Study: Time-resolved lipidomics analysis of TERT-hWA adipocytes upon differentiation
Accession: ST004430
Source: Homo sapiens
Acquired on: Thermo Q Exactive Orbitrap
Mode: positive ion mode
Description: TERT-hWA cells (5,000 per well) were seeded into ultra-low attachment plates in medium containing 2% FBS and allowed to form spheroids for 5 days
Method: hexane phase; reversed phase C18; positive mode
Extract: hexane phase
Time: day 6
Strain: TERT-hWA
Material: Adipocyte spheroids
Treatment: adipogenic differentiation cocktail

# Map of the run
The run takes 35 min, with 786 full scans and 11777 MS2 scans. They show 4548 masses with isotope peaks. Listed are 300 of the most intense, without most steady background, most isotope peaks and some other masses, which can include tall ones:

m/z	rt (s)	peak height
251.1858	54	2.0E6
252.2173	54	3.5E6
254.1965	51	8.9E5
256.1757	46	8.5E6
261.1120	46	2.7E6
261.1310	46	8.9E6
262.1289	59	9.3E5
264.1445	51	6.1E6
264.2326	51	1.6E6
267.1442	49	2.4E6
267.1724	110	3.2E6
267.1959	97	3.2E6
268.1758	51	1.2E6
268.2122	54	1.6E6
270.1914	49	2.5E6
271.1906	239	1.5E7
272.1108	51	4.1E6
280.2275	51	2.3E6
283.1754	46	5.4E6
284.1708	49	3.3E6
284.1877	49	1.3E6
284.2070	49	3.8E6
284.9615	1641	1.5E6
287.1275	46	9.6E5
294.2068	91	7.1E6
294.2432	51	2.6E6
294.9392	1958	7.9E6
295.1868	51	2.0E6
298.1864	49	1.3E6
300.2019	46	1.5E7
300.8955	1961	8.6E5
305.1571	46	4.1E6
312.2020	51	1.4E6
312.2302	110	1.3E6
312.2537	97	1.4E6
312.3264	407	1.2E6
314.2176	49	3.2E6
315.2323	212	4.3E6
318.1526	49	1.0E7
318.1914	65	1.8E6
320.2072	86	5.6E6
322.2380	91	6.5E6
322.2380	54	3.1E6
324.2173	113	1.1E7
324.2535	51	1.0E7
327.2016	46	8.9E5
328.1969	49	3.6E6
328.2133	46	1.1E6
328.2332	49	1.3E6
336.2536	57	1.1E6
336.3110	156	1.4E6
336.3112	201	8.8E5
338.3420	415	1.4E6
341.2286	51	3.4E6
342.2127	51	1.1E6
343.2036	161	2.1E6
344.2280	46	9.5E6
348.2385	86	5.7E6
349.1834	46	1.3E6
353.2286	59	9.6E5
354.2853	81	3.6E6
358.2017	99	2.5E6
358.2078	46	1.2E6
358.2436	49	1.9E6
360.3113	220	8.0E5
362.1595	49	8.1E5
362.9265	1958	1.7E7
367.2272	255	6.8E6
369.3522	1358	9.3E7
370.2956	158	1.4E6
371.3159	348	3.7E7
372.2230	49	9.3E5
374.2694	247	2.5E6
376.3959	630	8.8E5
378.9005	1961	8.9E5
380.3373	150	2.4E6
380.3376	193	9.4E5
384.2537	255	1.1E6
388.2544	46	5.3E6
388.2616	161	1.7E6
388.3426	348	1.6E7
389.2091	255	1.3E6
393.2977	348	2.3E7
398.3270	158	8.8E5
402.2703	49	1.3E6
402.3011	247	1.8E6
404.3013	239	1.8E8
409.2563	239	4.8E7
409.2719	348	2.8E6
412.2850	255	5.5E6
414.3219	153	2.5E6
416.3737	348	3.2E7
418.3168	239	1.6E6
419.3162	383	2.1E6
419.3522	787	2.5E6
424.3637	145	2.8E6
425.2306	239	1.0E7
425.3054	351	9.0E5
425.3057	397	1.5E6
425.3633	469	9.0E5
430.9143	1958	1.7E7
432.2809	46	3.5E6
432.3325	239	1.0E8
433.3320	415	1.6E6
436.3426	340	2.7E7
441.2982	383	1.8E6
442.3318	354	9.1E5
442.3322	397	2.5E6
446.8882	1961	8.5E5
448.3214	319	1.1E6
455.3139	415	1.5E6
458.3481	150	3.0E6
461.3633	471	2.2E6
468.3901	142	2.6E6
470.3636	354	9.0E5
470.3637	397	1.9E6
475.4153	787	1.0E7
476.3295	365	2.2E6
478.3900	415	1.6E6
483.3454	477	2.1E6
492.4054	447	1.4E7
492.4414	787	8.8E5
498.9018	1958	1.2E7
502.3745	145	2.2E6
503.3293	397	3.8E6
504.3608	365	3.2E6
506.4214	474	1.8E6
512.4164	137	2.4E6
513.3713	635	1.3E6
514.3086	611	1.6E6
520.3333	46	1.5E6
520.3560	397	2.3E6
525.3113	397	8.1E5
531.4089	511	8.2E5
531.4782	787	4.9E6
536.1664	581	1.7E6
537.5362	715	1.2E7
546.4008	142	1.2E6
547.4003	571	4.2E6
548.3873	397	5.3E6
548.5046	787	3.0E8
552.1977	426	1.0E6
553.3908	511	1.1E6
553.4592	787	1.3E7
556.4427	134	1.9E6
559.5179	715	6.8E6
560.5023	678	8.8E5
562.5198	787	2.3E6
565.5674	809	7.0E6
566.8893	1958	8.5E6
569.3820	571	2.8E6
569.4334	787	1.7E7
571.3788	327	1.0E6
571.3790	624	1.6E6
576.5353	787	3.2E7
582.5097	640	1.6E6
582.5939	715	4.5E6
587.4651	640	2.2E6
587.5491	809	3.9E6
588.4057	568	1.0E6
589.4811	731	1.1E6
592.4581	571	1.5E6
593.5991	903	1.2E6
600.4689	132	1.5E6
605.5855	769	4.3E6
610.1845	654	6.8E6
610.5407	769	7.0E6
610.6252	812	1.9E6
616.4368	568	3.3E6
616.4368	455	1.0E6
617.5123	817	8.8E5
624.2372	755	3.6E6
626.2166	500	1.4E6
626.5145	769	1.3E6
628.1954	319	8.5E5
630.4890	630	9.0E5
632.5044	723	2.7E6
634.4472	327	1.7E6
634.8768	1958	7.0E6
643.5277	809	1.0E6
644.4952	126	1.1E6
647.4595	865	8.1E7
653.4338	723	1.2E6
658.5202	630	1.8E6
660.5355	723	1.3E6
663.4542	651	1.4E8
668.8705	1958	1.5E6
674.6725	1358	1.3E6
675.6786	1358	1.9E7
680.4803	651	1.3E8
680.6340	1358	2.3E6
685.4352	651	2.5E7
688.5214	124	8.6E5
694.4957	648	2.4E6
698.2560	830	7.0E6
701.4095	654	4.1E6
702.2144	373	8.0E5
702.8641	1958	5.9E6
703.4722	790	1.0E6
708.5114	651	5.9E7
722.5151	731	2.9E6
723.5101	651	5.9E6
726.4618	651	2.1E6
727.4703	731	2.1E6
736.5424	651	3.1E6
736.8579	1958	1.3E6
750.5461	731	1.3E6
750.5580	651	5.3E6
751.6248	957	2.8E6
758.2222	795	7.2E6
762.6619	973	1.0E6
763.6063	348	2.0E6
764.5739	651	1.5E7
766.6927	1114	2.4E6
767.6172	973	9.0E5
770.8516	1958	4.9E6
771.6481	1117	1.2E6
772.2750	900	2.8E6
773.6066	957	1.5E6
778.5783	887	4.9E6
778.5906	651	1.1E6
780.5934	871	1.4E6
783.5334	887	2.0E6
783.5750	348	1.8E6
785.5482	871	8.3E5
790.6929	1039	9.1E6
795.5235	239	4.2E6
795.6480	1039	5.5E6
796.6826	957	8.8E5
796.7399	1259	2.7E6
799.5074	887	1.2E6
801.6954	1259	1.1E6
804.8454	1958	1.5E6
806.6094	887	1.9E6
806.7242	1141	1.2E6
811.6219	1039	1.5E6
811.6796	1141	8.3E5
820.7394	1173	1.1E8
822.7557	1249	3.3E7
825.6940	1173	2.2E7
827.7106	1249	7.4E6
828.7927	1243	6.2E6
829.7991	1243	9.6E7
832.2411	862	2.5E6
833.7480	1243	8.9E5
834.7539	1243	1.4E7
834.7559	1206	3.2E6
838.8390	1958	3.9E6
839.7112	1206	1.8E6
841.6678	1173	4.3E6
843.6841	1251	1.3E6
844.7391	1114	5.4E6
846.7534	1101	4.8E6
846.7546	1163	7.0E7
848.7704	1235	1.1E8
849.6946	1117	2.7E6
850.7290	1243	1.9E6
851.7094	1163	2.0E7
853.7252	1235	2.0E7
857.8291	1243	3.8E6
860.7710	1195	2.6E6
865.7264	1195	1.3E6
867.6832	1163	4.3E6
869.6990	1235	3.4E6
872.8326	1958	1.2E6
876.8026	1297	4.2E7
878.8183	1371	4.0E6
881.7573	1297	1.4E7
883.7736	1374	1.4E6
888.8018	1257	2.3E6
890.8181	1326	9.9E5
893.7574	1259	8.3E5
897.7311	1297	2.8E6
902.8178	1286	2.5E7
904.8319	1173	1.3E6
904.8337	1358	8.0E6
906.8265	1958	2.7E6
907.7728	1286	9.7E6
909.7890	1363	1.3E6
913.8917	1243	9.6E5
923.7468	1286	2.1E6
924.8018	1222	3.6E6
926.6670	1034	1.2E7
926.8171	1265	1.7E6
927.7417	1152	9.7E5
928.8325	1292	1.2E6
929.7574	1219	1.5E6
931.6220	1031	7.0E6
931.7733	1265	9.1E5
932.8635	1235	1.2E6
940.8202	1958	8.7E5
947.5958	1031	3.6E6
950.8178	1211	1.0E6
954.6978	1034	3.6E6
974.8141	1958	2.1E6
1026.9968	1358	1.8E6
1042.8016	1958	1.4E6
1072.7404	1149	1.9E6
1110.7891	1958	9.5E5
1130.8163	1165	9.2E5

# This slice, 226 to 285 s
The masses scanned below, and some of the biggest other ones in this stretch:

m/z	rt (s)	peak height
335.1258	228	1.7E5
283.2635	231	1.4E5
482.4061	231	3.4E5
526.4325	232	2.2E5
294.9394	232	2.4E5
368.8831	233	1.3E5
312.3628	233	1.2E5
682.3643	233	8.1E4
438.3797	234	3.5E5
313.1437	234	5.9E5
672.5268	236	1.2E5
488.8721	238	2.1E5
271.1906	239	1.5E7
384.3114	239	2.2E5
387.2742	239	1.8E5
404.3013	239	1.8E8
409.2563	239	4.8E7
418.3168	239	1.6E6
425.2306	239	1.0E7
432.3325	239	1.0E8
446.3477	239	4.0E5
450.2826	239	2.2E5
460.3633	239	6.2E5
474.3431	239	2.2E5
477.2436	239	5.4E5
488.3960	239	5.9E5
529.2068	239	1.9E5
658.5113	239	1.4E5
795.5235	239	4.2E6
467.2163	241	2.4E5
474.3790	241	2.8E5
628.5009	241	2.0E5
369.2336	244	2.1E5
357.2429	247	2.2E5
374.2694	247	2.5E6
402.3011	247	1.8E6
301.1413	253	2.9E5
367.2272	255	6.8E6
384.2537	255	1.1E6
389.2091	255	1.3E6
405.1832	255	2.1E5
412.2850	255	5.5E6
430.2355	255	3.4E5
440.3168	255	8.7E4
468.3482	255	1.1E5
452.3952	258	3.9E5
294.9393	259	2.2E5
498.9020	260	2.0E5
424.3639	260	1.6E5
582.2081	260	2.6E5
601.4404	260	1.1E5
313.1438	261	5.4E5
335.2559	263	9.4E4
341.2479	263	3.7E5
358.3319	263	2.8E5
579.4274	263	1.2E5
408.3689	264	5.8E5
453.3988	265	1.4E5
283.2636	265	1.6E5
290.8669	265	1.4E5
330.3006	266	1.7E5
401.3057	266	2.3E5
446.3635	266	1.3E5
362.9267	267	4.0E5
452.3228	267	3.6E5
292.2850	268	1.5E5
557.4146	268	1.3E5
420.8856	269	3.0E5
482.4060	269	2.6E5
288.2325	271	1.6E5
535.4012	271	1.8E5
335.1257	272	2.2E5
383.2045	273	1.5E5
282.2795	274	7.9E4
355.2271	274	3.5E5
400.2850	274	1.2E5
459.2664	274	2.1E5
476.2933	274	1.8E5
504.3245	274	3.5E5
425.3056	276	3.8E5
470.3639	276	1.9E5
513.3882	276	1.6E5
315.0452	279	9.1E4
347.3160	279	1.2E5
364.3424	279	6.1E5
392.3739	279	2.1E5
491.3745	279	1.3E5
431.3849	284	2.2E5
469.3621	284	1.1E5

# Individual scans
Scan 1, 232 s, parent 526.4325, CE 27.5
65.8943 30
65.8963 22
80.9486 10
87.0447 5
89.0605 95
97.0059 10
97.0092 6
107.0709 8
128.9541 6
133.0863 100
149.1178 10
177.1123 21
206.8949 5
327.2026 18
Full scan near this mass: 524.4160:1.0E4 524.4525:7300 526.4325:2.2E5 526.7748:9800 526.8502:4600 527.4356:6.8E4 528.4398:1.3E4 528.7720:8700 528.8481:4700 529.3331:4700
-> C27H60NO8+; most likely C27H56O8 as [M+NH4]+. No structure assigned. Confidence 0.88. Class: Organooxygen compounds.
Possible structures for C27H56O8 [M+NH4]+ (probability):
- CCCCCCCCCCCCCOCCOCCOCCOCCOCCOCCOCCO 0.27
- CC(C)CCCCCCCCCCOCCOCCOCCOCCOCCOCCOCCO 0.07
- CCCCCCCCCCCC(C)OCCOCCOCCOCCOCCOCCOCCO (in silico) 0.04
- something else 0.62
Annotated peaks:
- 87.0447 = C4H7O2+
- 107.0709 = C4H11O3+
- 149.1178 = C7H17O3+
- 327.2026 = C14H31O8+

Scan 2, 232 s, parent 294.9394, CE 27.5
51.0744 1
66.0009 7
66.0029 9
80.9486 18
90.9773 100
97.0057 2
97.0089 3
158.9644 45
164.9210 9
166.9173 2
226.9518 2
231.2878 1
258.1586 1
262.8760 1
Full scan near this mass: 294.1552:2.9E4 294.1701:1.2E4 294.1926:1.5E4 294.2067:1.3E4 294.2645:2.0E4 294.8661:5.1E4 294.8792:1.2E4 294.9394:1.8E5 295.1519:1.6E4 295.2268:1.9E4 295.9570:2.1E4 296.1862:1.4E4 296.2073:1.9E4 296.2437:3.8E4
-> Reads as salt cluster ion. Confidence 0.80.

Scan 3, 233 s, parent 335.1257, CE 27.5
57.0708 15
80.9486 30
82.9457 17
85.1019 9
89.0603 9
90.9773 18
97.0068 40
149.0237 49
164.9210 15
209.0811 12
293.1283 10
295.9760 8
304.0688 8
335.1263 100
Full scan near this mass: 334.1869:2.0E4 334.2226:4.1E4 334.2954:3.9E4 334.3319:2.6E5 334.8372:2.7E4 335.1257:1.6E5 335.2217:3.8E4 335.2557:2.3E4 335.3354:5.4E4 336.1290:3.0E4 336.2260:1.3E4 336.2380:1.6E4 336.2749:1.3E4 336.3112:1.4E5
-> Ion formula C19H20NaO4+; adduct and structure open. Another ion of the same compound would help confirm this. The spectrum may be mixed.

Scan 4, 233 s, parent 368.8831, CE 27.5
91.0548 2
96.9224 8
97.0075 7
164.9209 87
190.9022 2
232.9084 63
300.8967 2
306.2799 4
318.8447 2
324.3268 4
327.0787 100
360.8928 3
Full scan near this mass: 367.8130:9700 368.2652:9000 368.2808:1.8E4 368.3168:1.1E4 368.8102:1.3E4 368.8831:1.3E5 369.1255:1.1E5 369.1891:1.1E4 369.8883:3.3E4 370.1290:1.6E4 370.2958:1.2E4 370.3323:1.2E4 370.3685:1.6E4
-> Reads as inorganic or metal-containing ion. Confidence 0.80. The spectrum may be mixed.

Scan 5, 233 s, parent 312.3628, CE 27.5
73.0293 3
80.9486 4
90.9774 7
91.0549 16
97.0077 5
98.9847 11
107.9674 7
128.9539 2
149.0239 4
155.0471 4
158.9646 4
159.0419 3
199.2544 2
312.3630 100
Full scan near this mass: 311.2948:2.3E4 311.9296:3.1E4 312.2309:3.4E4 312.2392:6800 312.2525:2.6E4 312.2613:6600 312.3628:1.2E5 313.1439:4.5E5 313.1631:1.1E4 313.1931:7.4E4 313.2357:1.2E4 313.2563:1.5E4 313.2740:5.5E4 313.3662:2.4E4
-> Small ions: 91.0549 C7H7+. Possible markers: 91.0549 (benzyl or tropylium). The spectrum may be mixed.

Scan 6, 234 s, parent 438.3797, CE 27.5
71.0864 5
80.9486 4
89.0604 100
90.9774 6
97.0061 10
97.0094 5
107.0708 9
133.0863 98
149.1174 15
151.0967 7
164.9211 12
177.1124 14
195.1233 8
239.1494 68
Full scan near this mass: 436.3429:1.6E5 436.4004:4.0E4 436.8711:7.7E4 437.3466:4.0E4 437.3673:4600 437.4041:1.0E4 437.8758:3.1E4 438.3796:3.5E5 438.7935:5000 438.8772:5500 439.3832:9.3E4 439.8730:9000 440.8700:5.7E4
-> C23H52NO6+; most likely C23H48O6 as [M+NH4]+. No structure assigned. Confidence 0.87. Class: Organooxygen compounds.
Possible structures for C23H48O6 [M+NH4]+ (probability):
- 2-[2-[2-[2-(2-tridecoxyethoxy)ethoxy]ethoxy]ethoxy]ethanol, CCCCCCCCCCCCCOCCOCCOCCOCCOCCO 0.13
- CCCCCCCCCCCC(C)OCCOCCOCCOCCOCCO (in silico) 0.08
- CCCCCCCC(CCCCC)OCCOCCOCCOCCOCCO 0.03
- something else 0.76
Annotated peaks:
- 71.0864 = C5H11+
- 107.0708 = C4H11O3+
- 149.1174 = C7H17O3+
- 151.0967 = C6H15O4+
- 195.1233 = C8H19O5+
- 239.1494 = C10H23O6+

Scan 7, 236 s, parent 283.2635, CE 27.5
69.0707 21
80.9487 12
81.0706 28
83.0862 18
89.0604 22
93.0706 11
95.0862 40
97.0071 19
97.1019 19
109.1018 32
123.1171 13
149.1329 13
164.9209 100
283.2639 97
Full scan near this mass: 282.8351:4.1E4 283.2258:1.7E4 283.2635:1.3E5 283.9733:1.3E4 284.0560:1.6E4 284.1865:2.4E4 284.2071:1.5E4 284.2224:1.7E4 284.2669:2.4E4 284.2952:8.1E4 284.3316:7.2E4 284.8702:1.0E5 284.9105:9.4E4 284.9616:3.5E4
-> C18H35O2+; most likely C18H34O2 as [M+H]+. No structure assigned. Confidence 0.91.
Annotated peaks:
- 69.0707 = C5H9+
- 81.0706 = C6H9+
- 83.0862 = C6H11+
- 93.0706 = C7H9+
- 95.0862 = C7H11+
- 97.1019 = C7H13+
- 109.1018 = C8H13+
- 123.1171 = C9H15+
- 149.1329 = C11H17+
- 283.2639 = precursor

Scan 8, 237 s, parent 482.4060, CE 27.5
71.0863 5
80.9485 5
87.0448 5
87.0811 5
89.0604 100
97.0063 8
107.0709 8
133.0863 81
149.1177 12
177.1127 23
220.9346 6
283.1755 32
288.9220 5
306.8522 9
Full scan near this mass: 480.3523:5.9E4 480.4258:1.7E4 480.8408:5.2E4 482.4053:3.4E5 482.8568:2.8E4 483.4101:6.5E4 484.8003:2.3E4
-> C25H56NO7+; most likely C25H52O7 as [M+NH4]+. No structure assigned. Confidence 0.88. Class: Organooxygen compounds.
Possible structures for C25H52O7 [M+NH4]+ (probability):
- CCCCCCCCCCCCCOCCOCCOCCOCCOCCOCCO 0.27
- CCCCCCCCCCCC(C)OCCOCCOCCOCCOCCOCCO (in silico) 0.08
- something else 0.65
Annotated peaks:
- 71.0863 = C5H11+
- 87.0448 = C4H7O2+
- 87.0811 = C5H11O+
- 107.0709 = C4H11O3+
- 149.1177 = C7H17O3+
- 283.1755 = C12H27O7+

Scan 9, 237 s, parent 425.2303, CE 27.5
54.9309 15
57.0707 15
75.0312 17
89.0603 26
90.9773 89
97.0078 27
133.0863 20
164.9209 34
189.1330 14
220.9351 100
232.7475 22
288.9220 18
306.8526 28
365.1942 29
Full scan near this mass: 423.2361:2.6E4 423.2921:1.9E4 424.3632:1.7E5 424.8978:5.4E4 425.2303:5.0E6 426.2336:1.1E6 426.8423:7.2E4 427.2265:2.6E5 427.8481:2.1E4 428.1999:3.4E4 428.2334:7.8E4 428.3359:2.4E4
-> Ion formula C21H38KO6+; adduct and structure open. Another ion of the same compound would help confirm this. Some main peaks are unassigned, so the spectrum may be mixed.

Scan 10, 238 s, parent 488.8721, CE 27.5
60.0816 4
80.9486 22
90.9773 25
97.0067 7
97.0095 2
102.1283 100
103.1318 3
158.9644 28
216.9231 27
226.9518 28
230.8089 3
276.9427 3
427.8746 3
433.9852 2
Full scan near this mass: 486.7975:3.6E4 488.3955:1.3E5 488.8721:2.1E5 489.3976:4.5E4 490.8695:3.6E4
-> Probably not a sample metabolite as such: salt cluster ion, C6H6O12ClNa8+. Confidence 0.60.

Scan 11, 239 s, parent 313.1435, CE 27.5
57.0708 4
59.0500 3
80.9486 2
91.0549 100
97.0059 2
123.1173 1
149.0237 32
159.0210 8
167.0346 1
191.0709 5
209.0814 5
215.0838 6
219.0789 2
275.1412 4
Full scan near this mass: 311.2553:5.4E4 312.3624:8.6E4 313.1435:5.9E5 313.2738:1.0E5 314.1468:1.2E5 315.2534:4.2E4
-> [M+H]+ of C19H20O4; probably Benzyl butyl phthalate, CCCCOC(=O)c1ccccc1C(=O)OCc1ccccc1 or a near isomer. Confidence 0.83. Class: Benzene and substituted derivatives.
Annotated peaks:
- 91.0549 = C7H7+
- 149.0237 = C8H5O3+
- 191.0709 = C11H11O3+
- 209.0814 = C11H13O4+

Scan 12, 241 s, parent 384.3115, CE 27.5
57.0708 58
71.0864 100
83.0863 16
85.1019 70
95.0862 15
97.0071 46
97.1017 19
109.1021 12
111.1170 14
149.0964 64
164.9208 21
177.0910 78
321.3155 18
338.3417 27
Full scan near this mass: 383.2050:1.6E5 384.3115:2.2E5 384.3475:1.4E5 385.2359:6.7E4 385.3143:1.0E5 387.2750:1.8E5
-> Best ion formula, uncertain: C22H42NO4+. Confidence 0.82.
Annotated peaks:
- 57.0708 = C4H9+
- 71.0864 = C5H11+
- 83.0863 = C6H11+
- 85.1019 = C6H13+
- 95.0862 = C7H11+
- 97.1017 = C7H13+
- 109.1021 = C8H13+
- 111.1170 = C8H15+
- 149.0964 = C10H13O+
- 177.0910 = C11H13O2+

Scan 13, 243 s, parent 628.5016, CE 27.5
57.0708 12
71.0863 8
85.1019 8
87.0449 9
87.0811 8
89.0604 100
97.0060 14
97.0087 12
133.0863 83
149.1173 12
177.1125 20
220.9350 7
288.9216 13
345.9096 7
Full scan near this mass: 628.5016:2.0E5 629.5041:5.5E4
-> C32H70NO10+; most likely C32H66O10 as [M+NH4]+. No structure assigned. Confidence 0.79. Class: Organooxygen compounds.
Possible structures for C32H66O10 [M+NH4]+ (probability):
- CCCCCCCCCCCCCCOCCOCCOCCOCCOCCOCCOCCOCCOCCO 0.46
- something else 0.54
Annotated peaks:
- 57.0708 = C4H9+
- 71.0863 = C5H11+
- 85.1019 = C6H13+
- 87.0449 = C4H7O2+
- 87.0811 = C5H11O+
- 89.0604 = C4H9O2+
- 133.0863 = C6H13O3+
- 149.1173 = C7H17O3+
- 177.1125 = C8H17O4+

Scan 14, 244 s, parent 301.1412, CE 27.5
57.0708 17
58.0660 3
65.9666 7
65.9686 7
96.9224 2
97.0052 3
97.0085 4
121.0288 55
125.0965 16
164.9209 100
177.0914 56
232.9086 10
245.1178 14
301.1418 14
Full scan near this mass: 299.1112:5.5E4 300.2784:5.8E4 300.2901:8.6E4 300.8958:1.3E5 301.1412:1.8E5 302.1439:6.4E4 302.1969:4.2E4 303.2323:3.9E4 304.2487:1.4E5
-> C16H22NaO4+; most likely C16H22O4 as [M+Na]+. No structure assigned. Confidence 0.90. Class: Benzene and substituted derivatives. Another ion of the same compound would help confirm this.
Annotated peaks:
- 57.0708 = C4H9+
- 121.0288 = C7H5O2+
- 125.0965 = C8H13O+
- 177.0914 = C11H13O2+
- 245.1178 = C15H17O3+
- 301.1418 = precursor

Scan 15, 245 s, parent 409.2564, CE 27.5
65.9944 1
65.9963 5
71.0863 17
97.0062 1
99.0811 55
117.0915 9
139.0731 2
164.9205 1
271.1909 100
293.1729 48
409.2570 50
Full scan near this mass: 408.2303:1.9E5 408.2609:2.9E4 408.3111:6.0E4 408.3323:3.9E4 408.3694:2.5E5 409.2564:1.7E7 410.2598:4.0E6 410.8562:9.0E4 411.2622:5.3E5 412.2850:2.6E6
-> Elutes with scan 9, and the two masses fit one molecule, C21H38O6, as [M+K]+ there and [M+Na]+ here. [M+Na]+ of C21H38O6, probably Tricaproin (C6:0), CCCCCC(=O)OCC(COC(=O)CCCCC)OC(=O)CCCCC. Confidence 0.71. Class: Glycerolipids.
Possible structures for C21H38O6 [M+Na]+ (probability):
- Tricaproin (C6:0), CCCCCC(=O)OCC(COC(=O)CCCCC)OC(=O)CCCCC 0.71
- 2,3-bis(2-methylpentanoyloxy)propyl 2-methylpentanoate, CCCC(C)C(=O)OCC(COC(=O)C(C)CCC)OC(=O)C(C)CCC 0.04
- 2,3-bis(2-ethylbutanoyloxy)propyl 2-ethylbutanoate, CCC(CC)C(=O)OCC(COC(=O)C(CC)CC)OC(=O)C(CC)CC 0.04
- something else 0.21
Annotated peaks:
- 71.0863 = C5H11+
- 99.0811 = C6H11O+
- 117.0915 = C6H13O2+
- 271.1909 = C15H27O4+
- 293.1729 = C15H26NaO4+
- 409.2570 = precursor

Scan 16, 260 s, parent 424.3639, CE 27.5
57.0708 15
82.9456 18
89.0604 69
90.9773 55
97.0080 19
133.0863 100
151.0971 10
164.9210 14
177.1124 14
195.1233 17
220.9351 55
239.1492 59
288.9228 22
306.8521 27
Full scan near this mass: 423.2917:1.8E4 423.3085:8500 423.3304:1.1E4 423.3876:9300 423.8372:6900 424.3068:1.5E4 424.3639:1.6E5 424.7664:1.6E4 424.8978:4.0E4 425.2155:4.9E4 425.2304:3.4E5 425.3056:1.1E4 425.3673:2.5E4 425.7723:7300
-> Tentatively Laureth-5, CCCCCCCCCCCCOCCOCCOCCOCCOCCO or a related isomer (C22H46O6, [M+NH4]+). Confidence 0.59. Class: Organooxygen compounds.
Annotated peaks:
- 57.0708 = C4H9+
- 151.0971 = C6H15O4+
- 195.1233 = C8H19O5+
- 239.1492 = C10H23O6+

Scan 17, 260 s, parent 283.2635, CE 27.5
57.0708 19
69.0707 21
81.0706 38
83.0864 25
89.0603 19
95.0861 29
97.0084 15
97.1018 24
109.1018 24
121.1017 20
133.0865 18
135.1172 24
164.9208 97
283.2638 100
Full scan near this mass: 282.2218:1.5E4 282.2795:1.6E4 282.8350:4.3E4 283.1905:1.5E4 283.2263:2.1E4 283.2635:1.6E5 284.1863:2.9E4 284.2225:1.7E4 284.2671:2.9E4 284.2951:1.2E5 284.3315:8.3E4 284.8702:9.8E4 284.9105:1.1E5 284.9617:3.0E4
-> C18H35O2+; most likely C18H34O2 as [M+H]+. No structure assigned. Confidence 0.90.
Annotated peaks:
- 57.0708 = C4H9+
- 69.0707 = C5H9+
- 81.0706 = C6H9+
- 83.0864 = C6H11+
- 95.0861 = C7H11+
- 97.1018 = C7H13+
- 109.1018 = C8H13+
- 121.1017 = C9H13+
- 135.1172 = C10H15+
- 283.2638 = precursor

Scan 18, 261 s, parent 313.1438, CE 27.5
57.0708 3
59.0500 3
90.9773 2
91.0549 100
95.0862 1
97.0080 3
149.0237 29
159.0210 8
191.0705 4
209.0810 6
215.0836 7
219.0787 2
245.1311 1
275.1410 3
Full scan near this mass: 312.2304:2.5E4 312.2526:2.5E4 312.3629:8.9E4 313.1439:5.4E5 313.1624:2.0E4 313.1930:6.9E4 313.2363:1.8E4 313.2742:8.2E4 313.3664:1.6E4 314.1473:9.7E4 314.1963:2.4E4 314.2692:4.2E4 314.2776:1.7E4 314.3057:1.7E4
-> [M+H]+ of C19H20O4; probably Benzyl butyl phthalate, CCCCOC(=O)c1ccccc1C(=O)OCc1ccccc1 or a near isomer. Confidence 0.83. Class: Benzene and substituted derivatives.
Annotated peaks:
- 91.0549 = C7H7+
- 149.0237 = C8H5O3+
- 209.0810 = C11H13O4+

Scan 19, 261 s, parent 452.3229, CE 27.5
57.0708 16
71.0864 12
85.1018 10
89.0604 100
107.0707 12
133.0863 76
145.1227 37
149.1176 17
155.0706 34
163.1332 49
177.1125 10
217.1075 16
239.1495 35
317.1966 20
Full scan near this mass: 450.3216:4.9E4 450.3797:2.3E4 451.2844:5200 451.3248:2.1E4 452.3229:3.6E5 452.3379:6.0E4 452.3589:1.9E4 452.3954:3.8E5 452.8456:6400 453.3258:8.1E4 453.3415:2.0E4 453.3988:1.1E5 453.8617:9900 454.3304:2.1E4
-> [M+NH4]+ of C22H42O8, probably Bis[2-(2-butoxyethoxy)ethyl] hexandioate, CCCCOCCOCCOC(=O)CCCCC(=O)OCCOCCOCCCC. Confidence 0.72. The spectrum may be mixed.
Possible structures for C22H42O8 [M+NH4]+ (probability):
- Bis[2-(2-butoxyethoxy)ethyl] hexandioate, CCCCOCCOCCOC(=O)CCCCC(=O)OCCOCCOCCCC 0.72
- something else 0.28
Annotated peaks:
- 57.0708 = C4H9+
- 71.0864 = C5H11+
- 85.1018 = C6H13+
- 89.0604 = C4H9O2+
- 107.0707 = C4H11O3+
- 133.0863 = C6H13O3+
- 145.1227 = C8H17O2+
- 149.1176 = C7H17O3+
- 155.0706 = C8H11O3+
- 163.1332 = C8H19O3+
- 177.1125 = C8H17O4+
- 217.1075 = C10H17O5+
- 239.1495 = C10H23O6+

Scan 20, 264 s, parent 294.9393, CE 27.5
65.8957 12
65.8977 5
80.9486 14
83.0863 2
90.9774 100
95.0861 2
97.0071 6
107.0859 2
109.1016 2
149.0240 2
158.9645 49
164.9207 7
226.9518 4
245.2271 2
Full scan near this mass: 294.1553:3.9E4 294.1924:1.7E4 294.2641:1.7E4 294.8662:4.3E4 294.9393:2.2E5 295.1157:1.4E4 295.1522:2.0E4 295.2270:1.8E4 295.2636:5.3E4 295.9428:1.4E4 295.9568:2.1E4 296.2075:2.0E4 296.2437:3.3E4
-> Reads as salt cluster ion. Confidence 0.80.

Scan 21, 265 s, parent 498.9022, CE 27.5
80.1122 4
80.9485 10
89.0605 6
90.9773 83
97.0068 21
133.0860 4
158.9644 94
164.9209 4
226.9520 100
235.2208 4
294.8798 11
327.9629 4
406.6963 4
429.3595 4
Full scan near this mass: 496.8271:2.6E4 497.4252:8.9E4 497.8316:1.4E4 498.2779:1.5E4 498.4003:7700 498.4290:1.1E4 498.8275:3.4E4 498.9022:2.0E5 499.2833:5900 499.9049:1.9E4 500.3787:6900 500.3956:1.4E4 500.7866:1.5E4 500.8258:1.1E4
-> Reads as salt cluster ion. Confidence 0.96.

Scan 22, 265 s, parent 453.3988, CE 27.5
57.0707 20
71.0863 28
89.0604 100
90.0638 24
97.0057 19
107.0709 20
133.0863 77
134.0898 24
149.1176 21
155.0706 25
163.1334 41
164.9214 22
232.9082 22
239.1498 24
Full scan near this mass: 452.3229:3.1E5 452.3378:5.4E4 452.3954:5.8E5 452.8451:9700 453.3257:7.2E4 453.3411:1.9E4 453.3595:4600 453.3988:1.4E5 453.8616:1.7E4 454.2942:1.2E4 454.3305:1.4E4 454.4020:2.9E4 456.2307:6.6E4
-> C24H54NO6+; most likely C24H50O6 as [M+NH4]+. No structure assigned. What was isolated is the M+1 isotope of that ion. Confidence 0.75.

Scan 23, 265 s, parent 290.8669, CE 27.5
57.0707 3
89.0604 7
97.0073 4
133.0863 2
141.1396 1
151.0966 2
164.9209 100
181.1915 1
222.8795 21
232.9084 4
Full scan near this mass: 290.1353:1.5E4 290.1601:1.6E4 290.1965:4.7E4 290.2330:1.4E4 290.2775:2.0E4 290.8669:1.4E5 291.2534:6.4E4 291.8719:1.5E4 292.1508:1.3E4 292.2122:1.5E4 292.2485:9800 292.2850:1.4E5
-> Reads as inorganic or metal-containing ion. Confidence 0.80.

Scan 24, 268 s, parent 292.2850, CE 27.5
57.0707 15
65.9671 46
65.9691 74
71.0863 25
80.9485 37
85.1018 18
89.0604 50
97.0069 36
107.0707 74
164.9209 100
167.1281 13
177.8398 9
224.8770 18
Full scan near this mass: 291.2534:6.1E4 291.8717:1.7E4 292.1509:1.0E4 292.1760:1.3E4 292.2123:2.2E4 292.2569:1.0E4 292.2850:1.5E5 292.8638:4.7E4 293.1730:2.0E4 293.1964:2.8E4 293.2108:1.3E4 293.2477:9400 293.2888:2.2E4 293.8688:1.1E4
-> Best ion formula, uncertain: C16H38NO3+. Some main peaks are unassigned, so the spectrum may be mixed.

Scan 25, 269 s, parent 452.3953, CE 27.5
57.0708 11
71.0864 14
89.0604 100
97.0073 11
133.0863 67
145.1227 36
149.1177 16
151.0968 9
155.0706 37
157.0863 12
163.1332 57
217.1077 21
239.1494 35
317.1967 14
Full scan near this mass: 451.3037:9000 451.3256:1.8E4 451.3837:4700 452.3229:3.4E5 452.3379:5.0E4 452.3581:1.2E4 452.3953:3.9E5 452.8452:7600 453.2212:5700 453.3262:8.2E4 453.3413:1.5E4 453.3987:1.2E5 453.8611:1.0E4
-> C24H54NO6+; most likely C24H50O6 as [M+NH4]+. No structure assigned. Confidence 0.79. The spectrum may be mixed.
Possible structures for C24H50O6 [M+NH4]+ (probability):
- CCCCCCCCCCCCCCOCCOCCOCCOCCOCCO 0.20
- CCCCCCCCCCOCCOCCOCCOCCOCCOCCCC 0.09
- something else 0.71
Annotated peaks:
- 57.0708 = C4H9+
- 71.0864 = C5H11+
- 145.1227 = C8H17O2+
- 149.1177 = C7H17O3+
- 151.0968 = C6H15O4+
- 155.0706 = C8H11O3+
- 157.0863 = C8H13O3+
- 163.1332 = C8H19O3+
- 239.1494 = C10H23O6+

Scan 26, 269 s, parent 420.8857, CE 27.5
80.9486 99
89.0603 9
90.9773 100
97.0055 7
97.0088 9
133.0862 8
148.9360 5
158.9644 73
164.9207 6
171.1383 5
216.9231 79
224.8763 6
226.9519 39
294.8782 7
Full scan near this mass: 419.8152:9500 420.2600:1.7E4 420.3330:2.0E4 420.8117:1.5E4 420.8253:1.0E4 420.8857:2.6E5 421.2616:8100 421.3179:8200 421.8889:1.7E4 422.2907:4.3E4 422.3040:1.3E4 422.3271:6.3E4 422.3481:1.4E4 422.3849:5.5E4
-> Reads as inorganic or metal-containing ion. Confidence 0.80.

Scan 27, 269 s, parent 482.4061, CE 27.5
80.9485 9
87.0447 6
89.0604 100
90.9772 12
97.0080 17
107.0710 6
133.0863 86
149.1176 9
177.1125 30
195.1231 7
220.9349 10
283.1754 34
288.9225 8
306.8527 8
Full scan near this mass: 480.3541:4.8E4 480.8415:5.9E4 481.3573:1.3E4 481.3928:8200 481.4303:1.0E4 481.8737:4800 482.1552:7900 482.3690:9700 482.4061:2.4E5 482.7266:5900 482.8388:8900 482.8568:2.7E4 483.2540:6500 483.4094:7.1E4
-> C25H56NO7+; most likely C25H52O7 as [M+NH4]+. No structure assigned. Confidence 0.88. Class: Organooxygen compounds.
Possible structures for C25H52O7 [M+NH4]+ (probability):
- CCCCCCCCCCCCCOCCOCCOCCOCCOCCOCCO 0.27
- CCCCCCCCCCCC(C)OCCOCCOCCOCCOCCOCCO (in silico) 0.08
- something else 0.65
Annotated peaks:
- 87.0447 = C4H7O2+
- 107.0710 = C4H11O3+
- 149.1176 = C7H17O3+
- 195.1231 = C8H19O5+
- 283.1754 = C12H27O7+

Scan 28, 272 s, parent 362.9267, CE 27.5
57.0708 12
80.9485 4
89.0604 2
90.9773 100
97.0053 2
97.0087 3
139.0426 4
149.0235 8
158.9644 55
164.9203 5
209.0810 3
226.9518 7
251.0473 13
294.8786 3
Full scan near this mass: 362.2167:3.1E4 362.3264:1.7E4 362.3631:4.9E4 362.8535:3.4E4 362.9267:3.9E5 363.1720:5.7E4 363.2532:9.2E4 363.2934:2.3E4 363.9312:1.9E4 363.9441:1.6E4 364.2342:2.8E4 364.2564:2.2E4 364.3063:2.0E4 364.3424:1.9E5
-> Reads as salt cluster ion. Confidence 0.94.

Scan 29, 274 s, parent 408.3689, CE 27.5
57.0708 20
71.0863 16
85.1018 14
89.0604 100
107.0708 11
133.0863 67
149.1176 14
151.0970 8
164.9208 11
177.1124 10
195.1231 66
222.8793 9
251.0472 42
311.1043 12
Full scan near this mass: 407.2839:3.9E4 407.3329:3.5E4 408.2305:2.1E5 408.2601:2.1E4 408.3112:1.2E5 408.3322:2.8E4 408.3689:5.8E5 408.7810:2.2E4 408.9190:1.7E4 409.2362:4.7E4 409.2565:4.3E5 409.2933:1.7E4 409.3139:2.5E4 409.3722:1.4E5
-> Best ion formula, uncertain: C22H50NO5+. Confidence 0.64.
Possible structures for C22H46O5 [M+NH4]+ (probability):
- 2-[2-[2-(2-tetradecoxyethoxy)ethoxy]ethoxy]ethanol, CCCCCCCCCCCCCCOCCOCCOCCOCCO 0.39
- CCCCCCCCCCCCC(C)OCCOCCOCCOCCO (in silico) 0.03
- something else 0.58
Annotated peaks:
- 57.0708 = C4H9+
- 71.0863 = C5H11+
- 85.1018 = C6H13+
- 107.0708 = C4H11O3+
- 149.1176 = C7H17O3+
- 151.0970 = C6H15O4+
- 195.1231 = C8H19O5+

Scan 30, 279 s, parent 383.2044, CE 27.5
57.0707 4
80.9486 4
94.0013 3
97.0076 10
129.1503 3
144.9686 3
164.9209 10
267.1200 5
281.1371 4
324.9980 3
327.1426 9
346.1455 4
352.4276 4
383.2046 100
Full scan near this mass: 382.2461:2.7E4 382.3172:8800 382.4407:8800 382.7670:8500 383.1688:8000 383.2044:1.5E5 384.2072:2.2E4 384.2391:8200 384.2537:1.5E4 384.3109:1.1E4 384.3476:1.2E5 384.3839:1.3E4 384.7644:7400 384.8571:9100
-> Best ion formula, uncertain: C18H32NaO7+.

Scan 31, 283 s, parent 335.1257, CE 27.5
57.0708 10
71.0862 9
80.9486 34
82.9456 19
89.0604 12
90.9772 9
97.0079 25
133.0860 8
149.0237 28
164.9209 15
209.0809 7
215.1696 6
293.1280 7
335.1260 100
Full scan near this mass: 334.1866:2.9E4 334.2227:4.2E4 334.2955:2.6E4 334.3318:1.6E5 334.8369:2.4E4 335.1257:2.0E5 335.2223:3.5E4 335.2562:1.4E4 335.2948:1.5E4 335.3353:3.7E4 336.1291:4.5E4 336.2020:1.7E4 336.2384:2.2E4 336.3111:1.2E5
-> Ion formula C19H20NaO4+; adduct and structure open. Another ion of the same compound would help confirm this.

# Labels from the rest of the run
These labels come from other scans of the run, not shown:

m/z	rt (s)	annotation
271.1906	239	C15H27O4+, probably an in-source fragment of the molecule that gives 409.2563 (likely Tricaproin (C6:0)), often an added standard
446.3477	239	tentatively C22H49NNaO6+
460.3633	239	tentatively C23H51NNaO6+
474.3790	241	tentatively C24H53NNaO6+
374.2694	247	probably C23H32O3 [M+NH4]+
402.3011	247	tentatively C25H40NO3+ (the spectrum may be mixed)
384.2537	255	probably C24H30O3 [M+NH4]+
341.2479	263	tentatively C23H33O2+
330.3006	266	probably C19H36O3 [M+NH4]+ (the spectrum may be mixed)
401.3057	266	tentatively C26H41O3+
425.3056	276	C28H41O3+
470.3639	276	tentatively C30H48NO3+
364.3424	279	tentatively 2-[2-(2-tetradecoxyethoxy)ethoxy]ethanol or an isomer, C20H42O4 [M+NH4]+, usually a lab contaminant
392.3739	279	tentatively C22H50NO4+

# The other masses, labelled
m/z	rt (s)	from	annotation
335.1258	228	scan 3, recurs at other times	probably C19H20NaO4+ (the spectrum may be mixed) (perhaps background, or a peak's tail)
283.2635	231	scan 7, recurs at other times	probably C18H34O2 [M+H]+ (perhaps background, or a peak's tail)
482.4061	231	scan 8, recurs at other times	probably C25H52O7 [M+NH4]+ (perhaps background, or a peak's tail)
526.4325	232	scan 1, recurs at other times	probably C27H56O8 [M+NH4]+ (perhaps background, or a peak's tail)
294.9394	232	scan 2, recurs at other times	probably a salt cluster ion (perhaps background, or a peak's tail)
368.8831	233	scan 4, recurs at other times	probably an inorganic or metal-containing ion (perhaps background, or a peak's tail)
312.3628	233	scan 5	no label
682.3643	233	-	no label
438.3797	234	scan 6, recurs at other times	probably C23H48O6 [M+NH4]+ (perhaps background, or a peak's tail)
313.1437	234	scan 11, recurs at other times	likely Benzyl butyl phthalate or an isomer, C19H20O4 [M+H]+, usually a lab contaminant (perhaps background, or a peak's tail)
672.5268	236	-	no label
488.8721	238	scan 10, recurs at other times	probably a salt cluster ion (perhaps background, or a peak's tail)
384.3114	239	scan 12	tentatively C22H42NO4+, in a PEG-type series, so probably a contaminant
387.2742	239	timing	probably [M+H]+ of the molecule that gives 409.2563 (likely Tricaproin (C6:0)), often an added standard
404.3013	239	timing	probably [M+NH4]+ of the molecule that gives 409.2563 (likely Tricaproin (C6:0)), often an added standard
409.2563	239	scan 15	likely Tricaproin (C6:0), C21H38O6 [M+Na]+, often an added standard
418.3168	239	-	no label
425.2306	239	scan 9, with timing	probably [M+K]+ of the molecule that gives 409.2563 (likely Tricaproin (C6:0)), often an added standard
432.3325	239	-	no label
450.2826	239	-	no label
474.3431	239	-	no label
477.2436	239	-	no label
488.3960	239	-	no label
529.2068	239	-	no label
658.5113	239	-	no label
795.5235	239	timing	probably [2M+Na]+ of the molecule that gives 409.2563 (likely Tricaproin (C6:0)), often an added standard
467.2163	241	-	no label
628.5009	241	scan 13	probably C32H66O10 [M+NH4]+
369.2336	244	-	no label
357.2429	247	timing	probably [M+H]+ of the molecule that gives 374.2694 (C23H32O3)
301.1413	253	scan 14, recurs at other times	probably C16H22O4 [M+Na]+ (perhaps background, or a peak's tail)
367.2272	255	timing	probably [M+H]+ of the molecule that gives 384.2537 (C24H30O3)
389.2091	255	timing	probably [M+Na]+ of the molecule that gives 384.2537 (C24H30O3)
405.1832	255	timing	probably [M+K]+ of the molecule that gives 384.2537 (C24H30O3)
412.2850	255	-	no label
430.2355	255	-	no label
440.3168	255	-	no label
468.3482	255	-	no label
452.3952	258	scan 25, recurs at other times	probably C24H50O6 [M+NH4]+ (the spectrum may be mixed) (perhaps background, or a peak's tail)
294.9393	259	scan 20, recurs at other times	probably a salt cluster ion (perhaps background, or a peak's tail)
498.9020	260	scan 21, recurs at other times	probably a salt cluster ion (perhaps background, or a peak's tail)
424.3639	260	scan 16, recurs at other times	tentatively Laureth-5 or an isomer, C22H46O6 [M+NH4]+, usually a lab contaminant (perhaps background, or a peak's tail)
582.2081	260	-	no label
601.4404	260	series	likely an ethoxylated polymer, one of a series with steps of C2H4O
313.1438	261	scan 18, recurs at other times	likely Benzyl butyl phthalate or an isomer, C19H20O4 [M+H]+, usually a lab contaminant (perhaps background, or a peak's tail)
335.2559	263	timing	probably [M+Na]+ of the molecule that gives 330.3006 (C19H36O3)
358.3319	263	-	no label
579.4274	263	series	likely an ethoxylated polymer, one of a series with steps of C2H4O
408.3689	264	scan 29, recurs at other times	tentatively C22H50NO5+ (perhaps background, or a peak's tail)
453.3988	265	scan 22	perhaps an isotope peak of C24H54NO6+
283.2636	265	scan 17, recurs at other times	probably C18H34O2 [M+H]+ (perhaps background, or a peak's tail)
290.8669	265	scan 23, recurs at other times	probably an inorganic or metal-containing ion (perhaps background, or a peak's tail)
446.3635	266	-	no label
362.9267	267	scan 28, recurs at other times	probably a salt cluster ion (perhaps background, or a peak's tail)
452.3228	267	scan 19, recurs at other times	likely Bis[2-(2-butoxyethoxy)ethyl] hexandioate, C22H42O8 [M+NH4]+ (the spectrum may be mixed), usually a lab contaminant (perhaps background, or a peak's tail)
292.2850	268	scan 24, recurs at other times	tentatively C16H38NO3+ (the spectrum may be mixed) (perhaps background, or a peak's tail)
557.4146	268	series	likely an ethoxylated polymer, one of a series with steps of C2H4O
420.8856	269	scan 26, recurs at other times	probably an inorganic or metal-containing ion (perhaps background, or a peak's tail)
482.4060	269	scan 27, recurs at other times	probably C25H52O7 [M+NH4]+ (perhaps background, or a peak's tail)
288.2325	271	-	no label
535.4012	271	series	likely an ethoxylated polymer, one of a series with steps of C2H4O
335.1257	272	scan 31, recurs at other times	probably C19H20NaO4+ (perhaps background, or a peak's tail)
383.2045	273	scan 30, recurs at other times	tentatively C18H32NaO7+ (perhaps background, or a peak's tail)
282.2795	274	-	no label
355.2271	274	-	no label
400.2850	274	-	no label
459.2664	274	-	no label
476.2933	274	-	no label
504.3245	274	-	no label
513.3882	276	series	likely an ethoxylated polymer, one of a series with steps of C2H4O
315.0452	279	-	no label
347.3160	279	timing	probably [M+H]+ of the molecule that gives 364.3424 (tentatively 2-[2-(2-tetradecoxyethoxy)ethoxy]ethanol or an isomer), usually a lab contaminant
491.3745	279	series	likely an ethoxylated polymer, one of a series with steps of C2H4O
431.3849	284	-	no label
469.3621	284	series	likely an ethoxylated polymer, one of a series with steps of C2H4O

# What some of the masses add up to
- At 239 s, 6 masses probably come from one molecule, likely Tricaproin (C6:0) (C21H38O6), often an added standard: 409.2563 [M+Na]+, 387.2742 [M+H]+, 404.3013 [M+NH4]+, 425.2306 [M+K]+, 795.5235 [2M+Na]+ and 271.1906 fragment.
- At 247 s, 2 masses probably come from one molecule, C23H32O3: 374.2694 [M+NH4]+ and 357.2429 [M+H]+.
- At 255 s, 4 masses probably come from one molecule, C24H30O3: 384.2537 [M+NH4]+, 367.2272 [M+H]+, 389.2091 [M+Na]+ and 405.1832 [M+K]+.
- At 266 s, 2 masses probably come from one molecule, C19H36O3: 330.3006 [M+NH4]+ and 335.2559 [M+Na]+.
- At 279 s, 2 masses probably come from one molecule, tentatively 2-[2-(2-tetradecoxyethoxy)ethoxy]ethanol or an isomer (C20H42O4), usually a lab contaminant: 364.3424 [M+NH4]+ and 347.3160 [M+H]+.